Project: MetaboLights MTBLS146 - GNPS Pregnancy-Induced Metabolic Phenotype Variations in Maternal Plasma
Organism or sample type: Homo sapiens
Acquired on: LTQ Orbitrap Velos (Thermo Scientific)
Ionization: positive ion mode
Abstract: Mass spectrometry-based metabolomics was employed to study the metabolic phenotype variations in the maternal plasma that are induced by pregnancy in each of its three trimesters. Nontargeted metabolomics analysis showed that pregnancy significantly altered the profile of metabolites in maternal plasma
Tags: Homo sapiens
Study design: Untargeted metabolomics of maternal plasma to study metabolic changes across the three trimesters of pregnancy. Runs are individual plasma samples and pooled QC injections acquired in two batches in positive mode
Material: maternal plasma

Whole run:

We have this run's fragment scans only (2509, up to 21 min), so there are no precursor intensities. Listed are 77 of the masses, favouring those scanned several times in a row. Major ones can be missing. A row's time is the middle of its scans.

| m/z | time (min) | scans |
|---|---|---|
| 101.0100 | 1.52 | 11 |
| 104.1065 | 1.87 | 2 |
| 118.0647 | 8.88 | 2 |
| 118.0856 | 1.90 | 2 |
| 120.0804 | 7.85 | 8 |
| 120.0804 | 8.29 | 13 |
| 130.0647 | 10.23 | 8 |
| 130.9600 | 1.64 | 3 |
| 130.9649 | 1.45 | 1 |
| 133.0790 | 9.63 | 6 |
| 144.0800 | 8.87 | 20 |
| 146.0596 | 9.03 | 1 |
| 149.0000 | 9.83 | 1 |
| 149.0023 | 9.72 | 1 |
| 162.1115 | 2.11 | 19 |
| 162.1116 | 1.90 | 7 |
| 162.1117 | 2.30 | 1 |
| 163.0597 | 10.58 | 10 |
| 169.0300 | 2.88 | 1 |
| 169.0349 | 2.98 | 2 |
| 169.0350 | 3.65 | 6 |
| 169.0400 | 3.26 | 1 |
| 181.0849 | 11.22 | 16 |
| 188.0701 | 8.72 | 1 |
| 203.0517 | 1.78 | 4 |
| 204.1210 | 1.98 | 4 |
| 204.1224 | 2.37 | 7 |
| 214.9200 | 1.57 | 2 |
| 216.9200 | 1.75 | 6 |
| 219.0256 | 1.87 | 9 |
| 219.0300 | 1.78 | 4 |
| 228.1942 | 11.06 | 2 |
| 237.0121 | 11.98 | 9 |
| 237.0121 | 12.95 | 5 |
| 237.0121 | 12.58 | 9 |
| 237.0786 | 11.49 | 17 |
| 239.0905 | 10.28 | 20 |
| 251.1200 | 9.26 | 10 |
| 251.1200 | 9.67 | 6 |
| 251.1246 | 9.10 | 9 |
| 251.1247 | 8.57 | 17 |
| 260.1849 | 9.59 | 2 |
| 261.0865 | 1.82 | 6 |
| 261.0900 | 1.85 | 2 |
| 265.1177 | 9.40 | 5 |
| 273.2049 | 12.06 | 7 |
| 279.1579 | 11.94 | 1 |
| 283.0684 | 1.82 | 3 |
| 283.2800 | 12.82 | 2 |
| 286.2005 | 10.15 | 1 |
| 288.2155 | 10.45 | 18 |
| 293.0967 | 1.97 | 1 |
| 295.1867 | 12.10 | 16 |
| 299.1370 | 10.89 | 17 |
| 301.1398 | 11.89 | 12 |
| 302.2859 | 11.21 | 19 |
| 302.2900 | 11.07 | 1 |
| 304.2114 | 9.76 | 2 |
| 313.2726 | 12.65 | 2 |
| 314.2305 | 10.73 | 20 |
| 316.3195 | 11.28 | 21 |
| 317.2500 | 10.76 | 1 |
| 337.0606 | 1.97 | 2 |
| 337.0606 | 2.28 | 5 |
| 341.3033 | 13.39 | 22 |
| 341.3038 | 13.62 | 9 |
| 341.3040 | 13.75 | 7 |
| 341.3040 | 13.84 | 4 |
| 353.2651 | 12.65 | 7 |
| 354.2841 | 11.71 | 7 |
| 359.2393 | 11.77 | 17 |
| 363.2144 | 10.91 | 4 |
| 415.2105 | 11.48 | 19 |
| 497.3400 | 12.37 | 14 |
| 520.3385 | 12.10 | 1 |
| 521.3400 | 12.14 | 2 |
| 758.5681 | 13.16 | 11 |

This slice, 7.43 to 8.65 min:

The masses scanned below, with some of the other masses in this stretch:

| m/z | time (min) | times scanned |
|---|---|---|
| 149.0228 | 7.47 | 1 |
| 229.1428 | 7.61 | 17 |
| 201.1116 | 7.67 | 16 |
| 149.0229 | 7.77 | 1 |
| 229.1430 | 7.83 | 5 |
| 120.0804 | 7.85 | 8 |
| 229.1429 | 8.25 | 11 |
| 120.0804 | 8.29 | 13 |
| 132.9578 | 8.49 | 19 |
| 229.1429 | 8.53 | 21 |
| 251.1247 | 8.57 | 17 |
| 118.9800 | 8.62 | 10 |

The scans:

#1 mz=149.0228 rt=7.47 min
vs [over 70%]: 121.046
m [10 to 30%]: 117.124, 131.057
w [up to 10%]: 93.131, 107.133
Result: Best ion formula, uncertain: C8H5O3+. This scan alone may not settle the call. Much of the strong signal is not assigned to this ion.

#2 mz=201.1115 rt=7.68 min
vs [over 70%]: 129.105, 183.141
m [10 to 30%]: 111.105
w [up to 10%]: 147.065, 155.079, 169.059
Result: Best ion formula, uncertain: C10H17O4+. This scan alone may not settle the call. Much of the strong signal is not assigned to this ion.

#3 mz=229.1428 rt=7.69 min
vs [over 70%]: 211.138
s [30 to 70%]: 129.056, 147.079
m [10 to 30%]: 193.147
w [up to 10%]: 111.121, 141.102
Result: C12H21O4+; most likely C12H20O4 as [M+H]+. No structure assigned. Much of the strong signal is not assigned to this ion.

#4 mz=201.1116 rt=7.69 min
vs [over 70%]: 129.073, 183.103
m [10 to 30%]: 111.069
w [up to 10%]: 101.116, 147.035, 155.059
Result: Best ion formula, uncertain: C10H17O4+. This scan alone may not settle the call. Much of the strong signal is not assigned to this ion.

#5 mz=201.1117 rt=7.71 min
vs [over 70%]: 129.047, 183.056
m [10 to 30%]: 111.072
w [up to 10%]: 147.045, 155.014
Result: Best ion formula, uncertain: C10H17O4+. This scan alone may not settle the call. Much of the strong signal is not assigned to this ion.

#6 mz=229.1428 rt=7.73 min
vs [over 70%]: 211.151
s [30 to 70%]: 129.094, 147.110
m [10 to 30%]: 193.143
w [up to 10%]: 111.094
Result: Best ion formula, uncertain: C12H21O4+. This scan alone may not settle the call. Much of the strong signal is not assigned to this ion.

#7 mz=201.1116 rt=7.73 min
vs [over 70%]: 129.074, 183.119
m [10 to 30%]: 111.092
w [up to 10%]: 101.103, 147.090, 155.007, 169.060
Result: Best ion formula, uncertain: C10H17O4+. This scan alone may not settle the call. Much of the strong signal is not assigned to this ion.

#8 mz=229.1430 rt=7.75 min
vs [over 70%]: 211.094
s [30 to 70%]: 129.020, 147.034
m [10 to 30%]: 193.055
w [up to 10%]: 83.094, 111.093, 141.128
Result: Best ion formula, uncertain: C12H21O4+. This scan alone may not settle the call. Much of the strong signal is not assigned to this ion.

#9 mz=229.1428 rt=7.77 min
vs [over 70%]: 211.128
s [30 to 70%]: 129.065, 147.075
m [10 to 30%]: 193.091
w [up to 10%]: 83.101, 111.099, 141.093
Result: C12H21O4+; most likely C12H20O4 as [M+H]+. No structure assigned. Much of the strong signal is not assigned to this ion.

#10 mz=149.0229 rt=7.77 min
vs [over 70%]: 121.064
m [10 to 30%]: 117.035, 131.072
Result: Best ion formula, uncertain: C8H5O3+. This scan alone may not settle the call. Much of the strong signal is not assigned to this ion.

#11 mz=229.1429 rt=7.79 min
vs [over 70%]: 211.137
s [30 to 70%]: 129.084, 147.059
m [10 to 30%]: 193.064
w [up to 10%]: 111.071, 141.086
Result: Best ion formula, uncertain: C12H21O4+. This scan alone may not settle the call. Much of the strong signal is not assigned to this ion.

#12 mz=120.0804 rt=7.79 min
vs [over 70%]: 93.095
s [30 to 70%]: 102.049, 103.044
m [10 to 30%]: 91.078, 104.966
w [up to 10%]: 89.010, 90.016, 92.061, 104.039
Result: Best ion formula, uncertain: C8H10N+. This scan alone may not settle the call. Much of the strong signal is not assigned to this ion.

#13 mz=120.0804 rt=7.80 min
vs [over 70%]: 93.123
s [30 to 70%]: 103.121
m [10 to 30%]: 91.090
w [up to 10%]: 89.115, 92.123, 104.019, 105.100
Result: Best ion formula, uncertain: C8H10N+. This scan alone may not settle the call. Much of the strong signal is not assigned to this ion.

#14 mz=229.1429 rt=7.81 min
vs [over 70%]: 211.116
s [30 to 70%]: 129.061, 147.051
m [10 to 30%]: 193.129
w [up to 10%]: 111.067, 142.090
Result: Best ion formula, uncertain: C12H21O4+. This scan alone may not settle the call. Much of the strong signal is not assigned to this ion.

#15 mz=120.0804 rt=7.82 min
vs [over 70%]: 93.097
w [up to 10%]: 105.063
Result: Best ion formula, uncertain: C8H10N+. This scan alone may not settle the call. Much of the strong signal is not assigned to this ion.

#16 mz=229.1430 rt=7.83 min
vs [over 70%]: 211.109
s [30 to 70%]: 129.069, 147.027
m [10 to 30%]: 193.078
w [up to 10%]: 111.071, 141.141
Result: Best ion formula, uncertain: C12H21O4+. This scan alone may not settle the call. Much of the strong signal is not assigned to this ion.

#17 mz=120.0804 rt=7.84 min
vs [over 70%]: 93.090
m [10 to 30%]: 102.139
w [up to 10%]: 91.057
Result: Best ion formula, uncertain: C8H10N+. This scan alone may not settle the call. Much of the strong signal is not assigned to this ion.

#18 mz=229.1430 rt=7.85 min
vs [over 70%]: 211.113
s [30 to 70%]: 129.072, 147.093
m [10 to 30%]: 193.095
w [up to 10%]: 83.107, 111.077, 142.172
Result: Best ion formula, uncertain: C12H21O4+. This scan alone may not settle the call. Much of the strong signal is not assigned to this ion.

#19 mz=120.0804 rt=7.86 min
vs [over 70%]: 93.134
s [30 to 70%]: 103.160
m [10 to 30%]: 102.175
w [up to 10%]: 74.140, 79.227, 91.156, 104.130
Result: Best ion formula, uncertain: C8H10N+. Much of the strong signal is not assigned to this ion.

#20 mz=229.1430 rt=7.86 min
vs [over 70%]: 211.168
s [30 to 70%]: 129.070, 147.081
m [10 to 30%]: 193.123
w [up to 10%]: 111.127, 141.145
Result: Best ion formula, uncertain: C12H21O4+. This scan alone may not settle the call. Much of the strong signal is not assigned to this ion.

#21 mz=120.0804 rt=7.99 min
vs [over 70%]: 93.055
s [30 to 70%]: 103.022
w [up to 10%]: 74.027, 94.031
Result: Best ion formula, uncertain: C8H10N+. This scan alone may not settle the call. Much of the strong signal is not assigned to this ion.

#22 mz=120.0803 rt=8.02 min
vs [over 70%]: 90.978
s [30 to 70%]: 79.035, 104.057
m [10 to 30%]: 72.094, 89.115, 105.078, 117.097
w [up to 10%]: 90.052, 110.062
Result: Best ion formula, uncertain: C8H10N+. This scan alone may not settle the call. Much of the strong signal is not assigned to this ion.

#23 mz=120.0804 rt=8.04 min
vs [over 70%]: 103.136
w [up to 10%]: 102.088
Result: Best ion formula, uncertain: C8H10N+. Much of the strong signal is not assigned to this ion.

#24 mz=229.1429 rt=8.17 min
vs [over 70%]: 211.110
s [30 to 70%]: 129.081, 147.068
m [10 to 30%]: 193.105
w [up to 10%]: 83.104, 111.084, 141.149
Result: Ion formula C12H21O4+; adduct and structure open. This scan alone may not settle the call. Much of the strong signal is not assigned to this ion.

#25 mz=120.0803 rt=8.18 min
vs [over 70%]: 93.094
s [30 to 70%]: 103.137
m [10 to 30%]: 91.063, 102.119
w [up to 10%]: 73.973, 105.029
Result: Best ion formula, uncertain: C8H10N+. This scan alone may not settle the call. Much of the strong signal is not assigned to this ion.

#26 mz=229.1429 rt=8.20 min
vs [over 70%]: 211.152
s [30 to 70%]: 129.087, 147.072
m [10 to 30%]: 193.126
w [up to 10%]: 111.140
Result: Best ion formula, uncertain: C12H21O4+. This scan alone may not settle the call. Much of the strong signal is not assigned to this ion.

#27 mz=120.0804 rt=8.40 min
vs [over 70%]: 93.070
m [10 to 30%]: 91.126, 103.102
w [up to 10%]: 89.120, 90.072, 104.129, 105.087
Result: Best ion formula, uncertain: C8H10N+.
Peak assignments: 93.070: C7H9+ (HCN lost)

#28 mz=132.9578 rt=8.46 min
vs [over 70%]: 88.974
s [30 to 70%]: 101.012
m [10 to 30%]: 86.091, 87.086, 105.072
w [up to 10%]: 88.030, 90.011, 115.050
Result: Reads as inorganic or metal-containing ion. This scan alone may not settle the call.

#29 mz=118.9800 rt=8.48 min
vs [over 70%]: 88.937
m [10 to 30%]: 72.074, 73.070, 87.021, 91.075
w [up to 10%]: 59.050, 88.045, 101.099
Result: Reads as inorganic or metal-containing ion. This scan alone may not settle the call.

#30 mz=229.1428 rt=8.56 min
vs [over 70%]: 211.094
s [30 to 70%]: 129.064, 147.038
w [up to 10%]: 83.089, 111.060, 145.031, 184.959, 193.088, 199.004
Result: Best ion formula, uncertain: C12H21O4+. This scan alone may not settle the call. Much of the strong signal is not assigned to this ion.

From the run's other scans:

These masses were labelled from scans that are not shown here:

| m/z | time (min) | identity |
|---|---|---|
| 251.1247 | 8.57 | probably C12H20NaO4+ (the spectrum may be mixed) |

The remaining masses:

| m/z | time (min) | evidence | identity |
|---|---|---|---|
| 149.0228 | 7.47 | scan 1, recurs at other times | tentatively C8H5O3+ (the spectrum may be mixed) (perhaps background, or a peak's tail) |
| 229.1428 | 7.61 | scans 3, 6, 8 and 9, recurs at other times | probably C12H20O4 [M+H]+ (the spectrum may be mixed) (perhaps background, or a peak's tail) |
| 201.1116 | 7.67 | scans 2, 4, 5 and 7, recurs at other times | tentatively C10H17O4+ (the spectrum may be mixed) (perhaps background, or a peak's tail) |
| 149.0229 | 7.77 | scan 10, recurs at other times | tentatively C8H5O3+ (the spectrum may be mixed) (perhaps background, or a peak's tail) |
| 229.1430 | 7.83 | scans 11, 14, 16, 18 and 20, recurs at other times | tentatively C12H21O4+ (the spectrum may be mixed) (perhaps background, or a peak's tail) |
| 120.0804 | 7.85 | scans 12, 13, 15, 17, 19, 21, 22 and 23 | tentatively C8H10N+ (the spectrum may be mixed) |
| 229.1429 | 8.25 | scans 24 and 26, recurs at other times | probably C12H21O4+ (the spectrum may be mixed) (perhaps background, or a peak's tail) |
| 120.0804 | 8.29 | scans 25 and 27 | tentatively C8H10N+ (the spectrum may be mixed) |
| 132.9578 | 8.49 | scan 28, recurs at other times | probably an inorganic or metal-containing ion (perhaps background, or a peak's tail) |
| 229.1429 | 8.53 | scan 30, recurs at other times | tentatively C12H21O4+ (the spectrum may be mixed) (perhaps background, or a peak's tail) |
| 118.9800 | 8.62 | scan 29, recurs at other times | probably an inorganic or metal-containing ion (perhaps background, or a peak's tail) |